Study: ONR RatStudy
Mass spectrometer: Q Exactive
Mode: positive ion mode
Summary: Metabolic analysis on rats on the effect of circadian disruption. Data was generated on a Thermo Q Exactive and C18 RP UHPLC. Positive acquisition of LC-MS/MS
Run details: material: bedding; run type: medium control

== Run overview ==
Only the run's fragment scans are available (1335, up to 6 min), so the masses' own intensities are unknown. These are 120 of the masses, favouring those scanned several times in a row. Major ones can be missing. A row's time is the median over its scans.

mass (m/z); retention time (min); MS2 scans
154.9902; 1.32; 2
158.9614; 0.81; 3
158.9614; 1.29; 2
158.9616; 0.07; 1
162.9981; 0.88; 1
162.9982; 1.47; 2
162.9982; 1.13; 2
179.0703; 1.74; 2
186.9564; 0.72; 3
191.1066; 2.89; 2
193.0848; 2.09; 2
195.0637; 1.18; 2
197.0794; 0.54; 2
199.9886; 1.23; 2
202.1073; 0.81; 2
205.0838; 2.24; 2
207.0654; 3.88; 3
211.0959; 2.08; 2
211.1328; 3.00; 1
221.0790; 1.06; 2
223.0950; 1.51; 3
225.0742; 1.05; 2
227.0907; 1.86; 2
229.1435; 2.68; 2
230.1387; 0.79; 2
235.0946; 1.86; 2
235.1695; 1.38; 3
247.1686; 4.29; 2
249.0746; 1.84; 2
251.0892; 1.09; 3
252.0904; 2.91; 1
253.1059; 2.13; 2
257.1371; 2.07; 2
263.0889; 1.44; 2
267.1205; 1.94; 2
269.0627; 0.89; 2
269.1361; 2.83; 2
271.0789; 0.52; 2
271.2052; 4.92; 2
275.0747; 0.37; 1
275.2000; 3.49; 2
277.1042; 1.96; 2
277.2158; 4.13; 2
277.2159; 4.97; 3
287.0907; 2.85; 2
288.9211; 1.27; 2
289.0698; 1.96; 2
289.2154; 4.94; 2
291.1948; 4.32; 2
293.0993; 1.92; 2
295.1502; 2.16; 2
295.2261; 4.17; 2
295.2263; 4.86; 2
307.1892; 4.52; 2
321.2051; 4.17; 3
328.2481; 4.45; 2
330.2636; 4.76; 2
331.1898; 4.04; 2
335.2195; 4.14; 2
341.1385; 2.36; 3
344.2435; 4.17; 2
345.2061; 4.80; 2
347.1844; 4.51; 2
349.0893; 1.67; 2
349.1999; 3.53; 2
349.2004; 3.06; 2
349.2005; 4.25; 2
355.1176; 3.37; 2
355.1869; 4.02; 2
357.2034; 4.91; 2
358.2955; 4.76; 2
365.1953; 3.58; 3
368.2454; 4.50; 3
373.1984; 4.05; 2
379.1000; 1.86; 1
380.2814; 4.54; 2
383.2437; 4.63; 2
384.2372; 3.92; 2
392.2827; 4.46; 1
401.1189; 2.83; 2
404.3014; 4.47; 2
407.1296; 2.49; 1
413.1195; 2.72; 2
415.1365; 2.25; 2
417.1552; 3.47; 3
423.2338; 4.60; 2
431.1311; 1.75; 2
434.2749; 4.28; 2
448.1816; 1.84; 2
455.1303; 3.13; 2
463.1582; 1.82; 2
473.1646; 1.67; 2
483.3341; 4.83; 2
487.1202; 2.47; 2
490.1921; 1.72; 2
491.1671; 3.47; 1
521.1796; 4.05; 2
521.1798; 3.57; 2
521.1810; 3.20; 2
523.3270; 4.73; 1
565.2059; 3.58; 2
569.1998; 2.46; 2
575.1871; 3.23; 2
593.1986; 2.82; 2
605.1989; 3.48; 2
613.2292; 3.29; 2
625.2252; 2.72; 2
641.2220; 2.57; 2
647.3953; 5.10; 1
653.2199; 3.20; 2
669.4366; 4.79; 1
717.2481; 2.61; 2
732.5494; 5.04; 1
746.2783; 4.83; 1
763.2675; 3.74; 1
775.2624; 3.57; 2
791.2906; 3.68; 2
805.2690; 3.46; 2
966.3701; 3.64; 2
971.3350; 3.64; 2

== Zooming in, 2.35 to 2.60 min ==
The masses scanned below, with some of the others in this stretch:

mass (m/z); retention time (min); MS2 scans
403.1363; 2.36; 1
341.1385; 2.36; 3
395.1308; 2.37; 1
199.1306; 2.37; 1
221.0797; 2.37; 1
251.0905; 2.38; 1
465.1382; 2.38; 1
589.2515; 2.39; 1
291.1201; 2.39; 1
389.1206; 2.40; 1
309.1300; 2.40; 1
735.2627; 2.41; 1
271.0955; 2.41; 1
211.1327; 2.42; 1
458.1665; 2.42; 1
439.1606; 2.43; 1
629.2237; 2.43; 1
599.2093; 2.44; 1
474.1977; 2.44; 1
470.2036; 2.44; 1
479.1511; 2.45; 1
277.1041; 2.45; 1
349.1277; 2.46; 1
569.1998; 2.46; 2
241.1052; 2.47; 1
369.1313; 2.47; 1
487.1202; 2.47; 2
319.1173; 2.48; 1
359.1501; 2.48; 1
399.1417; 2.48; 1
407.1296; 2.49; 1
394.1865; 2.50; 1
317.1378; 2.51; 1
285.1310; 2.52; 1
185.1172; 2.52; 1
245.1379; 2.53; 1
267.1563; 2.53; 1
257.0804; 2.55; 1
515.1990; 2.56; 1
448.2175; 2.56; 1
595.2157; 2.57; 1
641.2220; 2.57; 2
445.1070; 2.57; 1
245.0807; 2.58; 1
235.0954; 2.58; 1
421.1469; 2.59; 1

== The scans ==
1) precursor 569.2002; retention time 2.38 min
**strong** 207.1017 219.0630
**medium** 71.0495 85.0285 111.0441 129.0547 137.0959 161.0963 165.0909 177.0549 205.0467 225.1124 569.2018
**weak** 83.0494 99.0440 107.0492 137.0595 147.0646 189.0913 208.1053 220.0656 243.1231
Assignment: Tentative composition C28H34NaO11+. This scan alone may not settle the call.
Assigned peaks: 569.2018 C28H34NaO11+ precursor; 243.1231 C12H19O5+; 225.1124 C12H17O4+; 219.0630 C10H12NaO4+; 207.1017 C12H15O3+; 205.0467 C9H10NaO4+; 189.0913 C12H13O2+; 177.0549 C10H9O3+; 165.0909 C10H13O2+; 161.0963 C11H13O+; 147.0646 C6H11O4+; 137.0959 C9H13O+; 137.0595 C8H9O2+; 129.0547 C6H9O3+; 111.0441 C6H7O2+; 107.0492 C7H7O+; 99.0440 C5H7O2+; 85.0285 C4H5O2+; 83.0494 C5H7O+; 71.0495 C4H7O+

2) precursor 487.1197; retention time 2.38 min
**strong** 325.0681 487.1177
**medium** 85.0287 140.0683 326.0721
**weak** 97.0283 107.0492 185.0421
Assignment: Losses from the precursor: C6H10O5 to 325.0681. Fragments with one fitting formula: 85.0287 C4H5O2+. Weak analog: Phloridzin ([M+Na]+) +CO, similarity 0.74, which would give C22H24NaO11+.

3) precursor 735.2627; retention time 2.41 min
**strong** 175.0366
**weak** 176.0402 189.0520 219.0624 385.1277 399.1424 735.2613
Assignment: Tentative composition C37H44NaO14+.
Possible structures for C37H44O14 [M+Na]+ (probability): 13% COc1cc(C(O)C(CO)Oc2ccc(C(O)C(CO)Oc3ccc(C(O)C(CO)c4ccc(O)c(OC)c4)cc3OC)cc2OC)ccc1O; 87% something else
Assigned peaks: 735.2613 C37H44NaO14+ precursor; 219.0624 C10H12NaO4+; 189.0520 C9H10NaO3+; 175.0366 C8H8NaO3+

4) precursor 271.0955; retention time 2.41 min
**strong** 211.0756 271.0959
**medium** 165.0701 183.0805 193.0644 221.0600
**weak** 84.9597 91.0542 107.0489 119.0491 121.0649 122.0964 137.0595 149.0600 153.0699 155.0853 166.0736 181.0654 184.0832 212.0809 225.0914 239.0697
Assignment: [M+H]+ of C16H14O4; a weak lead is COc1cc(C=Cc2ccc(O)c(C=O)c2)ccc1O or something close to it. Likely class: Stilbenes.
Possible structures for C16H14O4 [M+H]+ (probability): 12% COc1cc(C=Cc2ccc(O)c(C=O)c2)ccc1O; 5% COc1cc(C=Cc2ccc(O)cc2)cc(C=O)c1O (in silico); 83% something else
Assigned peaks: 271.0959 C16H15O4+ precursor; 239.0697 C15H11O3+ loss of CH4O; 225.0914 C15H13O2+ loss of CH2O2; 221.0600 C15H9O2+; 211.0756 C14H11O2+ loss of C2H4O2; 193.0644 C14H9O+ loss of C2H6O3; 183.0805 C13H11O+ loss of C3H4O3; 181.0654 C13H9O+ loss of C3H6O3; 165.0701 C13H9+; 155.0853 C12H11+; 153.0699 C12H9+; 149.0600 C9H9O2+; 137.0595 C8H9O2+; 121.0649 C8H9O+; 119.0491 C8H7O+; 107.0489 C7H7O+; 91.0542 C7H7+

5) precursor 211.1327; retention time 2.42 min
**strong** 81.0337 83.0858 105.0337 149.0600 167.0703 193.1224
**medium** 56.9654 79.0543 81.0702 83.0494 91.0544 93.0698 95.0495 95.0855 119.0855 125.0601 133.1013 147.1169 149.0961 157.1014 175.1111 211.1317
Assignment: The ion is C12H19O3+.
Assigned peaks: 211.1317 C12H19O3+ precursor; 193.1224 C12H17O2+ loss of H2O; 175.1111 C12H15O+ loss of 2 H2O; 167.0703 C9H11O3+ loss of C3H8; 157.1014 C12H13+ loss of 3 H2O; 149.0961 C10H13O+ loss of C2H6O2; 149.0600 C9H9O2+; 147.1169 C11H15+ loss of CH2O2 + H2O; 133.1013 C10H13+ loss of C2H6O3; 125.0601 C7H9O2+ loss of C5H10O; 119.0855 C9H11+ loss of C3H8O3; 105.0337 C7H5O+; 95.0855 C7H11+; 95.0495 C6H7O+; 93.0698 C7H9+; 91.0544 C7H7+; 83.0858 C6H11+; 83.0494 C5H7O+; 81.0702 C6H9+; 81.0337 C5H5O+; 79.0543 C6H7+

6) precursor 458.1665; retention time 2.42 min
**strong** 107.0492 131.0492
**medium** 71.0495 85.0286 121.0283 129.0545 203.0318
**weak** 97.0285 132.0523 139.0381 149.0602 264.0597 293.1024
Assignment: Fragments with one fitting formula: 85.0286 C4H5O2+, 71.0495 C4H7O+.

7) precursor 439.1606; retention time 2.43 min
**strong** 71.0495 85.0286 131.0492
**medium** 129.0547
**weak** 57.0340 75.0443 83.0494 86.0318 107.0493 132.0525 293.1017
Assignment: [M+H-H2O]+ of C21H28O11; a weak lead is CC1OC(OCC2OC(OC(=O)C=Cc3ccccc3)C(O)C(O)C2O)C(O)C(O)C1O or something close to it. Likely class: Cinnamic acids and derivatives.
Possible structures for C21H28O11 [M+H-H2O]+ (probability): 34% CC1OC(OCC2OC(OC(=O)C=Cc3ccccc3)C(O)C(O)C2O)C(O)C(O)C1O; 66% something else
Assigned peaks: 293.1017 C15H17O6+; 131.0492 C9H7O+; 129.0547 C6H9O3+; 107.0493 C7H7O+; 85.0286 C4H5O2+; 83.0494 C5H7O+; 75.0443 C3H7O2+; 71.0495 C4H7O+; 57.0340 C3H5O+

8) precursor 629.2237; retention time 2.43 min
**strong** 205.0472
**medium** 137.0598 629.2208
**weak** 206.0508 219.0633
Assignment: C30H38NaO13+; most likely C30H38O13 as [M+Na]+. No structure assigned.
Assigned peaks: 629.2208 C30H38NaO13+ precursor; 219.0633 C10H12NaO4+; 205.0472 C9H10NaO4+; 137.0598 C8H9O2+

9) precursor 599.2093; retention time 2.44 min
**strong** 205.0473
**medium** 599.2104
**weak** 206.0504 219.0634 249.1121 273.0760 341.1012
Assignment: C29H36NaO12+; most likely C29H36O12 as [M+Na]+. No structure assigned.
Assigned peaks: 599.2104 C29H36NaO12+ precursor; 273.0760 C15H13O5+; 249.1121 C14H17O4+; 219.0634 C10H12NaO4+; 205.0473 C9H10NaO4+

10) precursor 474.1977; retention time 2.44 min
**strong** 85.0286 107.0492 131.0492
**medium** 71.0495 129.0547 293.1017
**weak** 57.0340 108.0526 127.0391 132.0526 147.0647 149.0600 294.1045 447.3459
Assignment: Elutes with scan 7, and the two masses fit one molecule, C21H28O11, as [M+H-H2O]+ there and [M+NH4]+ here. So this ion is probably C21H32NO11+.
Assigned peaks: 293.1017 C15H17O6+; 149.0600 C9H9O2+; 147.0647 C6H11O4+; 131.0492 C9H7O+; 129.0547 C6H9O3+; 127.0391 C6H7O3+; 107.0492 C7H7O+; 85.0286 C4H5O2+; 71.0495 C4H7O+; 57.0340 C3H5O+

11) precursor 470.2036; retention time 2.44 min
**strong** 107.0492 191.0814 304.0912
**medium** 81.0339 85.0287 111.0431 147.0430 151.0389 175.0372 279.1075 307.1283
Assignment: Fragments with one fitting formula: 85.0287 C4H5O2+, 81.0339 C5H5O+.

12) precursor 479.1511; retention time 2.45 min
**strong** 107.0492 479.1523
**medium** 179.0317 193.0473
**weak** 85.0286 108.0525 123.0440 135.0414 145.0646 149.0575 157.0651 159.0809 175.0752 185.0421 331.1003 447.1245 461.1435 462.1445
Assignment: C21H28NaO11+; most likely C21H28O11 as [M+Na]+. No structure assigned.
Assigned peaks: 479.1523 C21H28NaO11+ precursor; 461.1435 C21H26NaO10+ loss of H2O; 447.1245 C20H24NaO10+ loss of CH4O; 331.1003 C12H20NaO9+; 193.0473 C8H10NaO4+; 185.0421 C6H10NaO5+; 179.0317 C7H8NaO4+; 175.0752 C11H11O2+; 159.0809 C11H11O+; 157.0651 C11H9O+; 149.0575 C7H10NaO2+; 145.0646 C10H9O+; 135.0414 C6H8NaO2+; 123.0440 C7H7O2+; 107.0492 C7H7O+; 85.0286 C4H5O2+

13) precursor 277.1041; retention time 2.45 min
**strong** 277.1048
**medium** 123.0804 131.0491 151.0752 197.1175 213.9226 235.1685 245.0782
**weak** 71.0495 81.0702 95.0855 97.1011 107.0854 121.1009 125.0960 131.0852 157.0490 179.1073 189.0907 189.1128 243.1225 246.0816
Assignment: C13H18NaO5+; most likely C13H18O5 as [M+Na]+. No structure assigned.
Assigned peaks: 277.1048 C13H18NaO5+ precursor; 245.0782 C12H14NaO4+ loss of CH4O; 197.1175 C11H17O3+ loss of C2HNaO2; 189.1128 C9H17O4+ loss of C4HNaO; 189.0907 C12H13O2+; 179.1073 C11H15O2+ loss of C2H3NaO3; 157.0490 C7H9O4+; 151.0752 C9H11O2+; 131.0852 C10H11+; 131.0491 C9H7O+; 125.0960 C8H13O+; 123.0804 C8H11O+; 121.1009 C9H13+; 107.0854 C8H11+; 97.1011 C7H13+; 95.0855 C7H11+; 81.0702 C6H9+; 71.0495 C4H7O+

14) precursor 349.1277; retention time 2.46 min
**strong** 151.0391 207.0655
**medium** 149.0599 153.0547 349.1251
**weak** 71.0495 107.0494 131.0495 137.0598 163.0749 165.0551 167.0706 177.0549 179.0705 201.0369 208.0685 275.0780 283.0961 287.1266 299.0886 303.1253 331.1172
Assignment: C18H21O7+; most likely C18H20O7 as [M+H]+. No structure assigned.
Assigned peaks: 349.1251 C18H21O7+ precursor; 331.1172 C18H19O6+ loss of H2O; 287.1266 C17H19O4+ loss of CH2O3; 283.0961 C17H15O4+; 207.0655 C11H11O4+; 179.0705 C10H11O3+; 177.0549 C10H9O3+; 167.0706 C9H11O3+; 165.0551 C9H9O3+; 163.0749 C10H11O2+; 153.0547 C8H9O3+; 151.0391 C8H7O3+; 149.0599 C9H9O2+; 137.0598 C8H9O2+; 131.0495 C9H7O+; 107.0494 C7H7O+; 71.0495 C4H7O+

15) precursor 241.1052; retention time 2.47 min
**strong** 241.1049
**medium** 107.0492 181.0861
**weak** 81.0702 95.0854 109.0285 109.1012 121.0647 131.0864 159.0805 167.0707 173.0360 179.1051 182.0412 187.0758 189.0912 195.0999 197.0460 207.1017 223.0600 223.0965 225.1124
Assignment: Losses from the precursor: CH2O2 to 195.0999. Fragments with one fitting formula: 131.0864 C10H11+, 109.1012 C8H13+, 95.0854 C7H11+, 81.0702 C6H9+.

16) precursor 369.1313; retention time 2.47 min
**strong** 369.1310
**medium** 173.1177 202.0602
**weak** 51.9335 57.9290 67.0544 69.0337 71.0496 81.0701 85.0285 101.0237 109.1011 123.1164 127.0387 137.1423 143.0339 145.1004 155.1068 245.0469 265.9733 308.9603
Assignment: Fragments with one fitting formula: 173.1177 C9H17O3+, 145.1004 C11H13+, 123.1164 C9H15+, 109.1011 C8H13+, 101.0237 C4H5O3+, 85.0285 C4H5O2+, 81.0701 C6H9+, 71.0496 C4H7O+, 69.0337 C4H5O+, 67.0544 C5H7+. Formula candidates: C14H26O9P+, score 0.41.

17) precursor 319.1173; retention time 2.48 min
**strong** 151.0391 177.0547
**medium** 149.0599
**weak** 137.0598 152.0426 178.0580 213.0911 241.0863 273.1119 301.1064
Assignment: C17H19O6+; most likely C17H18O6 as [M+H]+. No structure assigned.
Possible structures for C17H18O6 [M+H]+ (probability): 41% COc1cc(C(=O)C(CO)c2ccc(O)c(OC)c2)ccc1O; 18% Erone, COc1cc(C(=O)C(CO)Oc2ccccc2OC)ccc1O; 7% COc1ccc(C(=O)C(O)Cc2ccc(O)c(OC)c2)c(O)c1; 4% COc1ccc(O)c(C(=O)C(CO)c2ccc(OC)c(O)c2)c1; 30% something else
Assigned peaks: 301.1064 C17H17O5+ loss of H2O; 273.1119 C16H17O4+ loss of CH2O2; 241.0863 C15H13O3+ loss of C2H6O3; 213.0911 C14H13O2+; 177.0547 C10H9O3+; 151.0391 C8H7O3+; 149.0599 C9H9O2+; 137.0598 C8H9O2+

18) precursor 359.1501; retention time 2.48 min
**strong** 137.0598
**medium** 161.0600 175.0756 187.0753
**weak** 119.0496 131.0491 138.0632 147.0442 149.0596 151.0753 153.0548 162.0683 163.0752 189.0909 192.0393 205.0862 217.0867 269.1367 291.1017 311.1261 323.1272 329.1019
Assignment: [M+H-H2O]+ of C20H24O7; best candidate, uncertain: COc1cc(C(O)C(CO)Oc2ccc(C=CCO)cc2OC)ccc1O.
Possible structures for C20H24O7 [M+H-H2O]+ (probability): 56% COc1cc(C(O)C(CO)Oc2ccc(C=CCO)cc2OC)ccc1O; 44% something else
Assigned peaks: 329.1019 C18H17O6+ loss of C2H6; 323.1272 C20H19O4+ loss of 2 H2O; 311.1261 C19H19O4+ loss of CH4O2; 291.1017 C19H15O3+; 217.0867 C13H13O3+; 205.0862 C12H13O3+; 189.0909 C12H13O2+; 187.0753 C12H11O2+; 175.0756 C11H11O2+; 163.0752 C10H11O2+; 161.0600 C10H9O2+; 153.0548 C8H9O3+; 151.0753 C9H11O2+; 149.0596 C9H9O2+; 147.0442 C9H7O2+; 137.0598 C8H9O2+; 131.0491 C9H7O+; 119.0496 C8H7O+

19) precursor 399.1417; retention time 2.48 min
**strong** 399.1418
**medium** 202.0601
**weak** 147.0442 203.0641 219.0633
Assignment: C20H24NaO7+; most likely C20H24O7 as [M+Na]+. No structure assigned.
Possible structures for C20H24O7 [M+Na]+ (probability): 39% COc1cc(C(O)C(CO)Oc2ccc(C=CCO)cc2OC)ccc1O; 61% something else
Assigned peaks: 399.1418 C20H24NaO7+ precursor; 219.0633 C10H12NaO4+; 202.0601 C10H11NaO3+•; 147.0442 C9H7O2+

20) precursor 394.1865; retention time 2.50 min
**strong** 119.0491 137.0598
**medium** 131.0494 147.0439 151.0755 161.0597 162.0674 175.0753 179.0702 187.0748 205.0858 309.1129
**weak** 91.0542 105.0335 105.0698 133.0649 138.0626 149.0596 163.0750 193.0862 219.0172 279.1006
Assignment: Elutes with scan 18, and together they fit one molecule, C20H24O7, as [M+H-H2O]+ there and [M+NH4]+ here. [M+NH4]+ of C20H24O7; a weak lead is COc1cc(C(O)C(CO)Oc2ccc(C=CCO)cc2OC)ccc1O or something close to it.
Possible structures for C20H24O7 [M+NH4]+ (probability): 40% COc1cc(C(O)C(CO)Oc2ccc(C=CCO)cc2OC)ccc1O; 5% COc1cc(C(O)CC(O)Oc2ccc(C=CCO)cc2OC)ccc1O; 55% something else
Assigned peaks: 309.1129 C19H17O4+; 279.1006 C18H15O3+; 205.0858 C12H13O3+; 193.0862 C11H13O3+; 187.0748 C12H11O2+; 179.0702 C10H11O3+; 175.0753 C11H11O2+; 163.0750 C10H11O2+; 162.0674 C10H10O2+•; 161.0597 C10H9O2+; 151.0755 C9H11O2+; 149.0596 C9H9O2+; 147.0439 C9H7O2+; 137.0598 C8H9O2+; 133.0649 C9H9O+; 131.0494 C9H7O+; 119.0491 C8H7O+; 105.0698 C8H9+; 105.0335 C7H5O+; 91.0542 C7H7+

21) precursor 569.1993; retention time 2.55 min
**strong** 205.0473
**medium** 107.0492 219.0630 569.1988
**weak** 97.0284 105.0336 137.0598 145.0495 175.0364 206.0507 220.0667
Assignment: Tentative composition C28H34NaO11+.
Assigned peaks: 569.1988 C28H34NaO11+ precursor; 219.0630 C10H12NaO4+; 205.0473 C9H10NaO4+; 175.0364 C8H8NaO3+; 145.0495 C6H9O4+; 137.0598 C8H9O2+; 107.0492 C7H7O+; 105.0336 C7H5O+; 97.0284 C5H5O2+

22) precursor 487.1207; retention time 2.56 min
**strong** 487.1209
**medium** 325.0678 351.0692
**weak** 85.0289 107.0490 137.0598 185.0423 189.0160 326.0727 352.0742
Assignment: [M+Na]+ of C22H24O11; a weak lead is COc1cc(OC2OC(CO)C(O)C(O)C2O)c2c(c1)OC(c1ccc(O)cc1)C(O)C2=O or something close to it. Likely class: Flavonoids.
Assigned peaks: 487.1209 C22H24NaO11+ precursor; 325.0678 C16H14NaO6+; 189.0160 C8H6NaO4+; 185.0423 C6H10NaO5+; 137.0598 C8H9O2+; 107.0490 C7H7O+; 85.0289 C4H5O2+

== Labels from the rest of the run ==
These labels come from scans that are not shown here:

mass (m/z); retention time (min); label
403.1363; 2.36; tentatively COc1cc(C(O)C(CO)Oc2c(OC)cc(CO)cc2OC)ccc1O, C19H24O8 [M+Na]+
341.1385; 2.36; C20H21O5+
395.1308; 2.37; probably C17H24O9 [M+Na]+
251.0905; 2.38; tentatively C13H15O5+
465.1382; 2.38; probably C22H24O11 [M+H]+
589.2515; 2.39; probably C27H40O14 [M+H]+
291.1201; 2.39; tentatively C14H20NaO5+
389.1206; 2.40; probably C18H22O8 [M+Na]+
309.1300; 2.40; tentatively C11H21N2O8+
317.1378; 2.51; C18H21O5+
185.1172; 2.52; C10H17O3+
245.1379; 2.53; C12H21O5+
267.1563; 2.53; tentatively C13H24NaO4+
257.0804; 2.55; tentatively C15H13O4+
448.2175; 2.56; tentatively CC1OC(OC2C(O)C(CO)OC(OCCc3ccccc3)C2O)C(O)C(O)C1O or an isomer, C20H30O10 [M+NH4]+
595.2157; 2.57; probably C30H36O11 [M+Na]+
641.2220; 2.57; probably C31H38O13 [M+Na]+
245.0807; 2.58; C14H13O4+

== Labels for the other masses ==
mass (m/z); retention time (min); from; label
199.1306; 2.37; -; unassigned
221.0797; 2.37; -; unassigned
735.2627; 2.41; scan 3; tentatively C37H44NaO14+
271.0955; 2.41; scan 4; tentatively COc1cc(C=Cc2ccc(O)c(C=O)c2)ccc1O or an isomer, C16H14O4 [M+H]+
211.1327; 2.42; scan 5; C12H19O3+
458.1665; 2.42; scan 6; unassigned
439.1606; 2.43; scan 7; tentatively CC1OC(OCC2OC(OC(=O)C=Cc3ccccc3)C(O)C(O)C2O)C(O)C(O)C1O or an isomer, C21H28O11 [M+H-H2O]+
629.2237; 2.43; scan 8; probably C30H38O13 [M+Na]+
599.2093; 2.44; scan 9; probably C29H36O12 [M+Na]+
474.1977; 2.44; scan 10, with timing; probably [M+NH4]+ of the molecule that gives 439.1606 (C21H28O11)
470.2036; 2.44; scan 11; unassigned
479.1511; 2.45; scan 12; probably C21H28O11 [M+Na]+
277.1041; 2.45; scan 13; probably C13H18O5 [M+Na]+
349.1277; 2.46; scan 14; probably C18H20O7 [M+H]+
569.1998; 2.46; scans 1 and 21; tentatively C28H34NaO11+
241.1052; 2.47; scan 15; unassigned
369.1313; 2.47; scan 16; unassigned
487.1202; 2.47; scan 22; tentatively COc1cc(OC2OC(CO)C(O)C(O)C2O)c2c(c1)OC(c1ccc(O)cc1)C(O)C2=O or an isomer, C22H24O11 [M+Na]+
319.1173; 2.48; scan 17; probably C17H18O6 [M+H]+
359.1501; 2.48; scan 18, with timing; probably [M+H-H2O]+ of the molecule that gives 394.1865 (tentatively COc1cc(C(O)C(CO)Oc2ccc(C=CCO)cc2OC)ccc1O or an isomer)
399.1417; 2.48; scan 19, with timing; probably [M+Na]+ of the molecule that gives 394.1865 (tentatively COc1cc(C(O)C(CO)Oc2ccc(C=CCO)cc2OC)ccc1O or an isomer)
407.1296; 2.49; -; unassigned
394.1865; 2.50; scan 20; tentatively COc1cc(C(O)C(CO)Oc2ccc(C=CCO)cc2OC)ccc1O or an isomer, C20H24O7 [M+NH4]+
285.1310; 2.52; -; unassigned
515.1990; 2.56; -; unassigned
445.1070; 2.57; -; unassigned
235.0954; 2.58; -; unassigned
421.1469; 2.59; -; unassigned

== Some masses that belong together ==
- At 2.43 min, 2 masses probably come from one molecule, tentatively CC1OC(OCC2OC(OC(=O)C=Cc3ccccc3)C(O)C(O)C2O)C(O)C(O)C1O or an isomer (C21H28O11): 439.1606 [M+H-H2O]+ and 474.1977 [M+NH4]+.
- At 2.50 min, 3 masses probably come from one molecule, tentatively COc1cc(C(O)C(CO)Oc2ccc(C=CCO)cc2OC)ccc1O or an isomer (C20H24O7): 394.1865 [M+NH4]+, 399.1417 [M+Na]+ and 359.1501 [M+H-H2O]+.